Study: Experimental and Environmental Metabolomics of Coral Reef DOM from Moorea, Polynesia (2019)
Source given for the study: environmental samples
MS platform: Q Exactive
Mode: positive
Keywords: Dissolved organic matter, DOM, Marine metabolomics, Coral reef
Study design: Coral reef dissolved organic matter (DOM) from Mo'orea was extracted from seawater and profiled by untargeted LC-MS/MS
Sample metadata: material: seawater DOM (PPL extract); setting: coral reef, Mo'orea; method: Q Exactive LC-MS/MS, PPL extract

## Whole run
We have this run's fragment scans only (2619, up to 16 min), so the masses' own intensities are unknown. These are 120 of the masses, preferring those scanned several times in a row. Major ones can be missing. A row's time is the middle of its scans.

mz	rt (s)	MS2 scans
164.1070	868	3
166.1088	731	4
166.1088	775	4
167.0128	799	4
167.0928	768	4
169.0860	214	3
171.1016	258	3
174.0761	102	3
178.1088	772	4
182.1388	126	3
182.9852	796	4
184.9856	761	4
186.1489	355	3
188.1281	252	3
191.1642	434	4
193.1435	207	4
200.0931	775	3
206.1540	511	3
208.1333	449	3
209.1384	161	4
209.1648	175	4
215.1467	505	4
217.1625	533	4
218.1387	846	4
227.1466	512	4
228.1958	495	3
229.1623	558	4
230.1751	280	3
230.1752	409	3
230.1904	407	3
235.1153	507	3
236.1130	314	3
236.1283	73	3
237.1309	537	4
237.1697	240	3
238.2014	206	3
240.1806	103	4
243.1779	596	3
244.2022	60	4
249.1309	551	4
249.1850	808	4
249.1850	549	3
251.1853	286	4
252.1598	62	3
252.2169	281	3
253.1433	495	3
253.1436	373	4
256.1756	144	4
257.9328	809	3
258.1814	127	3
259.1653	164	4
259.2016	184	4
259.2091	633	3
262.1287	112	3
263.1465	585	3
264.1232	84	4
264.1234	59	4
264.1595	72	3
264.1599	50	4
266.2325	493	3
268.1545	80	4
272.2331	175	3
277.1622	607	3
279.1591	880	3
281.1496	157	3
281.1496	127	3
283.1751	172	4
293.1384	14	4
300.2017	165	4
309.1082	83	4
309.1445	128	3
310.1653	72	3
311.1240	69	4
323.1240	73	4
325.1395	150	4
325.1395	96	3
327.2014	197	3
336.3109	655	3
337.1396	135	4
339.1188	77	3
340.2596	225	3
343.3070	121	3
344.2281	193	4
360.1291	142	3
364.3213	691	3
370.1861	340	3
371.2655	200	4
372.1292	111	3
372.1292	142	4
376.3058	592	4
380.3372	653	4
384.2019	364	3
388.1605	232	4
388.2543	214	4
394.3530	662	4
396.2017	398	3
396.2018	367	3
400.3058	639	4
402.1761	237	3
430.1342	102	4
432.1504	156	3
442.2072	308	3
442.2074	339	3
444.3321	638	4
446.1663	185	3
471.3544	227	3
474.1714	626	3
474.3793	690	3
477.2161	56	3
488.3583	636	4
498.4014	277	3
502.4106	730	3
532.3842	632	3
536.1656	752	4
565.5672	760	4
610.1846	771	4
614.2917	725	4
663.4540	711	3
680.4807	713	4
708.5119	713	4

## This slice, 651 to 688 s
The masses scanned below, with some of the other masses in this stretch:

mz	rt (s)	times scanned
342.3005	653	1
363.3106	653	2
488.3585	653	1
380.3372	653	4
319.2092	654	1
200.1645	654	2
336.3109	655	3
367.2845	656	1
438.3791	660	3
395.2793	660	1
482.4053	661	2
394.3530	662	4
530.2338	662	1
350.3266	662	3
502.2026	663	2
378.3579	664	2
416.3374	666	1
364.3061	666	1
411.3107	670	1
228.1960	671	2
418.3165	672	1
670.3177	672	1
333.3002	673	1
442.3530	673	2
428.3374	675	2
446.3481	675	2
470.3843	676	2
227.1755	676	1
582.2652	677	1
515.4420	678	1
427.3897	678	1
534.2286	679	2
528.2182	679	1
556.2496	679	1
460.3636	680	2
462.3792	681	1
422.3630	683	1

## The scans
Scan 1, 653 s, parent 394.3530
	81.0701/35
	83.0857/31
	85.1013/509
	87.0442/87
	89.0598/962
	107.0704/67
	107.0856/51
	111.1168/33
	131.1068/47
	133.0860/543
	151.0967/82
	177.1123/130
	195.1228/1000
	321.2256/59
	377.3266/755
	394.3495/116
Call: Likely formula C21H44O5 ([M+NH4]+, ion C21H48NO5+). (p = 0.91). Likely class: Organooxygen compounds.
Assigned peaks:
- 394.3495 precursor
- 377.3266 C21H45O5+
- 195.1228 C8H19O5+
- 151.0967 C6H15O4+
- 131.1068 C7H15O2+
- 107.0856 C8H11+
- 107.0704 C4H11O3+
- 87.0442 C4H7O2+
- 85.1013 C6H13+
Possible structures for C21H44O5 [M+NH4]+ (probability):
- 2-[2-[2-(2-tridecoxyethoxy)ethoxy]ethoxy]ethanol, CCCCCCCCCCCCCOCCOCCOCCOCCO, p=0.13
- 2-[2-[2-(2-tridecan-7-yloxyethoxy)ethoxy]ethoxy]ethanol, CCCCCCC(CCCCCC)OCCOCCOCCOCCO, p=0.06
- CCCCCCCCCCCC(C)OCCOCCOCCOCCO (in silico), p=0.04
- none of these, p=0.77

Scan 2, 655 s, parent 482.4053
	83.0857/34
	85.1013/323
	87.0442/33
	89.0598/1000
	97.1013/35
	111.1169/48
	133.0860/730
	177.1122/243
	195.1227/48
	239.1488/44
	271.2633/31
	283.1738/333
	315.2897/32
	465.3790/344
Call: Likely formula C25H52O7 ([M+NH4]+, ion C25H56NO7+). (p = 0.98). Likely class: Organooxygen compounds.
Assigned peaks:
- 465.3790 C25H53O7+
- 239.1488 C10H23O6+
- 195.1227 C8H19O5+
- 111.1169 C8H15+
- 85.1013 C6H13+

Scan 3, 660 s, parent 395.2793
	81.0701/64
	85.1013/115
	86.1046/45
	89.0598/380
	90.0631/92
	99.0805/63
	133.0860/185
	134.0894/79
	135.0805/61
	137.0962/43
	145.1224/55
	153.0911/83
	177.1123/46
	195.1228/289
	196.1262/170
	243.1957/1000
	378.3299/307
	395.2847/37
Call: Best ion formula, uncertain: C23H39O5+. (p = 0.85).
Assigned peaks:
- 243.1957 C14H27O3+
- 195.1228 C8H19O5+
- 153.0911 C9H13O2+
- 145.1224 C8H17O2+
- 137.0962 C9H13O+
- 135.0805 C9H11O+
- 99.0805 C6H11O+
- 85.1013 C6H13+
- 81.0701 C6H9+
Possible structures for C23H38O5 [M+H]+ (probability):
- Gemeprost, CCCCC(C)(C)C(O)C=CC1C(O)CC(=O)C1CCCCC=CC(=O)OC, p=0.23
- none of these, p=0.77

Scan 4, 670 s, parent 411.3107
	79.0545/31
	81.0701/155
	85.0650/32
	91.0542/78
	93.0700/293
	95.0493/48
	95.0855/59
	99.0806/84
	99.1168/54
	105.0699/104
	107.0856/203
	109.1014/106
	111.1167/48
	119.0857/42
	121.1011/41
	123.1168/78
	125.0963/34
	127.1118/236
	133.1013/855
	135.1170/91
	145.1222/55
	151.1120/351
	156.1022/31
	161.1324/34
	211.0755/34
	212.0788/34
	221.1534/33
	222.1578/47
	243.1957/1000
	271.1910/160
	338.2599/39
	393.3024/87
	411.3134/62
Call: Best ion formula, uncertain: C24H43O5+. (p = 0.84).
Assigned peaks:
- 411.3134 precursor
- 271.1910 C15H27O4+
- 243.1957 C14H27O3+
- 151.1120 C10H15O+
- 145.1222 C8H17O2+
- 135.1170 C10H15+
- 133.1013 C10H13+
- 127.1118 C8H15O+
- 123.1168 C9H15+
- 121.1011 C9H13+
- 119.0857 C9H11+
- 111.1167 C8H15+
- 109.1014 C8H13+
- 107.0856 C8H11+
- 105.0699 C8H9+
- 99.1168 C7H15+
- 99.0806 C6H11O+
- 95.0855 C7H11+
- 95.0493 C6H7O+
- 93.0700 C7H9+
- 91.0542 C7H7+
- 81.0701 C6H9+

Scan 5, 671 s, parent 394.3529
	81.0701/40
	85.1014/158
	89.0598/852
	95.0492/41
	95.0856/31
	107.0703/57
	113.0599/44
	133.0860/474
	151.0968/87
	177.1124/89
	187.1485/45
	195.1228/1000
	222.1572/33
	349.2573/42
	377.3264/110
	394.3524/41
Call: Likely formula C21H44O5 ([M+NH4]+, ion C21H48NO5+). (p = 0.94). Likely class: Organooxygen compounds.
Assigned peaks:
- 394.3524 precursor
- 377.3264 C21H45O5+
- 195.1228 C8H19O5+
- 187.1485 C14H19+
- 151.0968 C6H15O4+
- 113.0599 C6H9O2+
- 107.0703 C4H11O3+
- 95.0492 C6H7O+
- 85.1014 C6H13+
- 81.0701 C6H9+
Possible structures for C21H44O5 [M+NH4]+ (probability):
- 2-[2-[2-(2-tridecoxyethoxy)ethoxy]ethoxy]ethanol, CCCCCCCCCCCCCOCCOCCOCCOCCO, p=0.13
- 2-[2-[2-(2-tridecan-7-yloxyethoxy)ethoxy]ethoxy]ethanol, CCCCCCC(CCCCCC)OCCOCCOCCOCCO, p=0.06
- CCCCCCCCCCCC(C)OCCOCCOCCOCCO (in silico), p=0.04
- none of these, p=0.77

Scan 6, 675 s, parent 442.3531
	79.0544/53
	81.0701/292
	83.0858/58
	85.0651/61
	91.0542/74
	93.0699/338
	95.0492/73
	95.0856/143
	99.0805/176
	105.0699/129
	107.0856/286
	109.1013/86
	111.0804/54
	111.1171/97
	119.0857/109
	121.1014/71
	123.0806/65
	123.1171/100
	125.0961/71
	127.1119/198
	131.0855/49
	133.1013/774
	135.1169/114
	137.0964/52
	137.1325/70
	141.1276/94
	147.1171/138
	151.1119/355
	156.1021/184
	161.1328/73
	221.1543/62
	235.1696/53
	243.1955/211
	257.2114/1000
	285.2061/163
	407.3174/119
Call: Composition C25H48NO5+; not identified further. (p = 0.97).
Assigned peaks:
- 285.2061 C16H29O4+
- 257.2114 C15H29O3+
- 243.1955 C14H27O3+
- 235.1696 C15H23O2+
- 221.1543 C14H21O2+
- 161.1328 C12H17+
- 156.1021 C8H14NO2+
- 151.1119 C10H15O+
- 147.1171 C11H15+
- 141.1276 C9H17O+
- 137.1325 C10H17+
- 137.0964 C9H13O+
- 135.1169 C10H15+
- 133.1013 C10H13+
- 131.0855 C10H11+
- 127.1119 C8H15O+
- 125.0961 C8H13O+
- 123.1171 C9H15+
- 123.0806 C8H11O+
- 121.1014 C9H13+
- 119.0857 C9H11+
- 111.1171 C8H15+
- 111.0804 C7H11O+
- 109.1013 C8H13+
- 107.0856 C8H11+
- 105.0699 C8H9+
- 99.0805 C6H11O+
- 95.0856 C7H11+
- 95.0492 C6H7O+
- 93.0699 C7H9+
- 91.0542 C7H7+
- 85.0651 C5H9O+
- 83.0858 C6H11+
- 81.0701 C6H9+
- 79.0544 C6H7+

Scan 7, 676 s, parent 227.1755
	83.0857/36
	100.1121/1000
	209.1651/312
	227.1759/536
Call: Composition C12H23N2O2+; not identified further. (p = 1.00).
Assigned peaks:
- 227.1759 precursor
- 209.1651 C12H21N2O+
- 100.1121 C6H14N+

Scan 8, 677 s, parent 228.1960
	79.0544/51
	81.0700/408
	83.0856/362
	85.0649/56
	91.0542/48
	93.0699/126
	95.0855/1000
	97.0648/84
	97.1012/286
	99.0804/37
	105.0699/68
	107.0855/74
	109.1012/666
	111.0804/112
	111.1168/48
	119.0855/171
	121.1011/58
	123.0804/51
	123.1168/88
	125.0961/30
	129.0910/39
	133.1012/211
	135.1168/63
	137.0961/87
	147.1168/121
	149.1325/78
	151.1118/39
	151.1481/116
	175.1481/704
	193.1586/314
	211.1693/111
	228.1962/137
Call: Composition C13H26NO2+; not identified further. (p = 1.00). Likely class: Fatty Acyls.
Assigned peaks:
- 228.1962 precursor
- 211.1693 C13H23O2+
- 193.1586 C13H21O+
- 175.1481 C13H19+
- 151.1481 C11H19+
- 149.1325 C11H17+
- 147.1168 C11H15+
- 135.1168 C10H15+
- 133.1012 C10H13+
- 123.1168 C9H15+
- 123.0804 C8H11O+
- 121.1011 C9H13+
- 119.0855 C9H11+
- 111.1168 C8H15+
- 111.0804 C7H11O+
- 109.1012 C8H13+
- 107.0855 C8H11+
- 105.0699 C8H9+
- 97.1012 C7H13+
- 97.0648 C6H9O+
- 95.0855 C7H11+
- 93.0699 C7H9+
- 91.0542 C7H7+
- 85.0649 C5H9O+
- 83.0856 C6H11+
- 81.0700 C6H9+
- 79.0544 C6H7+

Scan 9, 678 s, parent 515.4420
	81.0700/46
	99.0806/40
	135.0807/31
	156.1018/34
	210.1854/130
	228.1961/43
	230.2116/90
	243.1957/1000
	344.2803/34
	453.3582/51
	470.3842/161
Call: Neutral losses: C2H7N to 470.3842. Tentative formulas, best first: C29H59N2O5+, score 0.64. Assuming C29H59N2O5+: fragments: 470.3842 C27H52NO5+, 243.1957 C14H27O3+, 230.2116 C13H28NO2+, 228.1961 C13H26NO2+, 210.1854 C13H24NO+, 99.0806 C6H11O+, 81.0700 C6H9+.

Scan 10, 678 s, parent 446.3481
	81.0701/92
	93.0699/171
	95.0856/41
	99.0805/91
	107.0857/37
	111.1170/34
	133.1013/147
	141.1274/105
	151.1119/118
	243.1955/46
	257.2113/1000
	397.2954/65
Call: Likely formula C24H44O6 ([M+NH4]+, ion C24H48NO6+). (p = 0.78).
Assigned peaks:
- 397.2954 C23H41O5+
- 257.2113 C15H29O3+
- 243.1955 C14H27O3+
- 151.1119 C10H15O+
- 141.1274 C9H17O+
- 133.1013 C10H13+
- 99.0805 C6H11O+
- 95.0856 C7H11+
- 93.0699 C7H9+
- 81.0701 C6H9+

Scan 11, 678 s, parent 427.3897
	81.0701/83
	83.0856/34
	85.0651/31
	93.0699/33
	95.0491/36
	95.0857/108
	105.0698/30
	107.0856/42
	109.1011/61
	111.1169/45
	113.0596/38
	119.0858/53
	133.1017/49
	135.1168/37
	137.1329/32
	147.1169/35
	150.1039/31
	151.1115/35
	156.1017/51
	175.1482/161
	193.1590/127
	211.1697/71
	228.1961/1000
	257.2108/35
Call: Best ion formula, uncertain: C25H51N2O3+. Another ion of the same compound would help confirm this. (p = 0.86).
Assigned peaks:
- 228.1961 C13H26NO2+
- 211.1697 C13H23O2+
- 193.1590 C13H21O+
- 175.1482 C13H19+
- 156.1017 C8H14NO2+
- 133.1017 C10H13+
- 119.0858 C9H11+
- 111.1169 C8H15+
- 109.1011 C8H13+
- 107.0856 C8H11+
- 95.0857 C7H11+
- 81.0701 C6H9+

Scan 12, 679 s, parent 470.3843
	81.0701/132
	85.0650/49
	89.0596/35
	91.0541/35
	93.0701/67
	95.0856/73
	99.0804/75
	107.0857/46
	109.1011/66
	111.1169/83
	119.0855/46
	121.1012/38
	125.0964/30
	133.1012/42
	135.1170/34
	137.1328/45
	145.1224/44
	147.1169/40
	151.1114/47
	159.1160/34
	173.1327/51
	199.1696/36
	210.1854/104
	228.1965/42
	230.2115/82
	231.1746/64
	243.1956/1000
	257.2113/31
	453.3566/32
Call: Best ion formula, uncertain: C27H52NO5+. (p = 0.88).
Assigned peaks:
- 243.1956 C14H27O3+
- 231.1746 C16H23O+
- 230.2115 C13H28NO2+
- 228.1965 C13H26NO2+
- 210.1854 C13H24NO+
- 173.1327 C13H17+
- 151.1114 C10H15O+
- 147.1169 C11H15+
- 145.1224 C8H17O2+
- 137.1328 C10H17+
- 133.1012 C10H13+
- 119.0855 C9H11+
- 111.1169 C8H15+
- 109.1011 C8H13+
- 107.0857 C8H11+
- 99.0804 C6H11O+
- 95.0856 C7H11+
- 93.0701 C7H9+
- 85.0650 C5H9O+
- 81.0701 C6H9+

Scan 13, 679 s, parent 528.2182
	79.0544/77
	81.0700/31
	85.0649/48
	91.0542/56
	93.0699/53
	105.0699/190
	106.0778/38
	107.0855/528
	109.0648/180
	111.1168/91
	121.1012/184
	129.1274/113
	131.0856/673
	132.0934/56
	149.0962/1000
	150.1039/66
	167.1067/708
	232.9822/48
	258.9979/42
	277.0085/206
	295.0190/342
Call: Fragments with one fitting formula: 167.1067 C10H15O2+, 149.0962 C10H13O+, 131.0856 C10H11+, 129.1274 C8H17O+, 121.1012 C9H13+, 111.1168 C8H15+, 109.0648 C7H9O+, 107.0855 C8H11+, 105.0699 C8H9+, 93.0699 C7H9+, 91.0542 C7H7+, 79.0544 C6H7+. Tentative formulas, best first: C23H34N3O11+, score 0.11.

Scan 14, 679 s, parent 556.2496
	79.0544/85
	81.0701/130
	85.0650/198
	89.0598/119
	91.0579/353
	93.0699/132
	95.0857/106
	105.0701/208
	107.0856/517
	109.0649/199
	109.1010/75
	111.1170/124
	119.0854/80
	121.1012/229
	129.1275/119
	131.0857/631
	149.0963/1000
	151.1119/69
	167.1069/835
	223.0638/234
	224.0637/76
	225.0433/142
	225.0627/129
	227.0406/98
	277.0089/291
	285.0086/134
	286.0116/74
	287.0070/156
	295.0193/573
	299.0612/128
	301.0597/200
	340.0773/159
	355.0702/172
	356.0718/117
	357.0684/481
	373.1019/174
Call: Fragments with one fitting formula: 167.1069 C10H15O2+, 151.1119 C10H15O+, 149.0963 C10H13O+, 131.0857 C10H11+, 129.1275 C8H17O+, 121.1012 C9H13+, 119.0854 C9H11+, 111.1170 C8H15+, 109.1010 C8H13+, 109.0649 C7H9O+, 107.0856 C8H11+, 105.0701 C8H9+, 95.0857 C7H11+, 93.0699 C7H9+, 89.0598 C4H9O2+, 85.0650 C5H9O+, 81.0701 C6H9+, 79.0544 C6H7+.

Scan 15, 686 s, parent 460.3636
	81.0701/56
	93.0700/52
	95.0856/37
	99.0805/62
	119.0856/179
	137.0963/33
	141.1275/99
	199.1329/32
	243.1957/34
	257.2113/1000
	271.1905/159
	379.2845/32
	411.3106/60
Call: Likely formula C25H46O6 ([M+NH4]+, ion C25H50NO6+). (p = 0.96).
Assigned peaks:
- 411.3106 C24H43O5+
- 271.1905 C15H27O4+
- 257.2113 C15H29O3+
- 141.1275 C9H17O+
- 119.0856 C9H11+
- 99.0805 C6H11O+
- 93.0700 C7H9+
- 81.0701 C6H9+

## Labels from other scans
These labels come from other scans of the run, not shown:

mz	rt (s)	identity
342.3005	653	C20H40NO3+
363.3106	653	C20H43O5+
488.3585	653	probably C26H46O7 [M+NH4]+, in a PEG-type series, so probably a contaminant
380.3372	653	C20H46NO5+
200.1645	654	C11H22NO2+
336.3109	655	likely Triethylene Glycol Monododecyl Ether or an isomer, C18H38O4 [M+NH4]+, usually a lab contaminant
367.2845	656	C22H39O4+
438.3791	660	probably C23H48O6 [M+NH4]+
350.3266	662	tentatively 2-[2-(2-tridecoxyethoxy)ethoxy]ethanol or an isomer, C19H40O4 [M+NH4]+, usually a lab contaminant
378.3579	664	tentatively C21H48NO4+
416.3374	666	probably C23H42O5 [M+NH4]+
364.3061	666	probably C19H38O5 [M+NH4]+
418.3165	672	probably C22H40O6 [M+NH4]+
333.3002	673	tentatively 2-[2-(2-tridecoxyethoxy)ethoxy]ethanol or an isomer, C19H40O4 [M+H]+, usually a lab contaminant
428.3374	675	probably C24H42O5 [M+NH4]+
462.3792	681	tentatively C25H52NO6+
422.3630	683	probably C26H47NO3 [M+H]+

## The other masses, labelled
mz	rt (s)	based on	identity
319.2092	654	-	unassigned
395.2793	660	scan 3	tentatively C23H39O5+
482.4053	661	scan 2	probably C25H52O7 [M+NH4]+
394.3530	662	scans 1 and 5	probably C21H44O5 [M+NH4]+
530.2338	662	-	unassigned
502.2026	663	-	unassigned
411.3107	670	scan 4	tentatively C24H43O5+
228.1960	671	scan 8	C13H26NO2+
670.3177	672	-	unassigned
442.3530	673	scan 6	C25H48NO5+
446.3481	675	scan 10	probably C24H44O6 [M+NH4]+
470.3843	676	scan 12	tentatively C27H52NO5+
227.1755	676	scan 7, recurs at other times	C12H23N2O2+ (perhaps background, or a peak's tail)
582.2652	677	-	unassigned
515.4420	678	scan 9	unassigned
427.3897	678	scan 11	tentatively C25H51N2O3+
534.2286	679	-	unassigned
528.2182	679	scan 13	unassigned
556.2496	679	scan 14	unassigned
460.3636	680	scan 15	probably C25H46O6 [M+NH4]+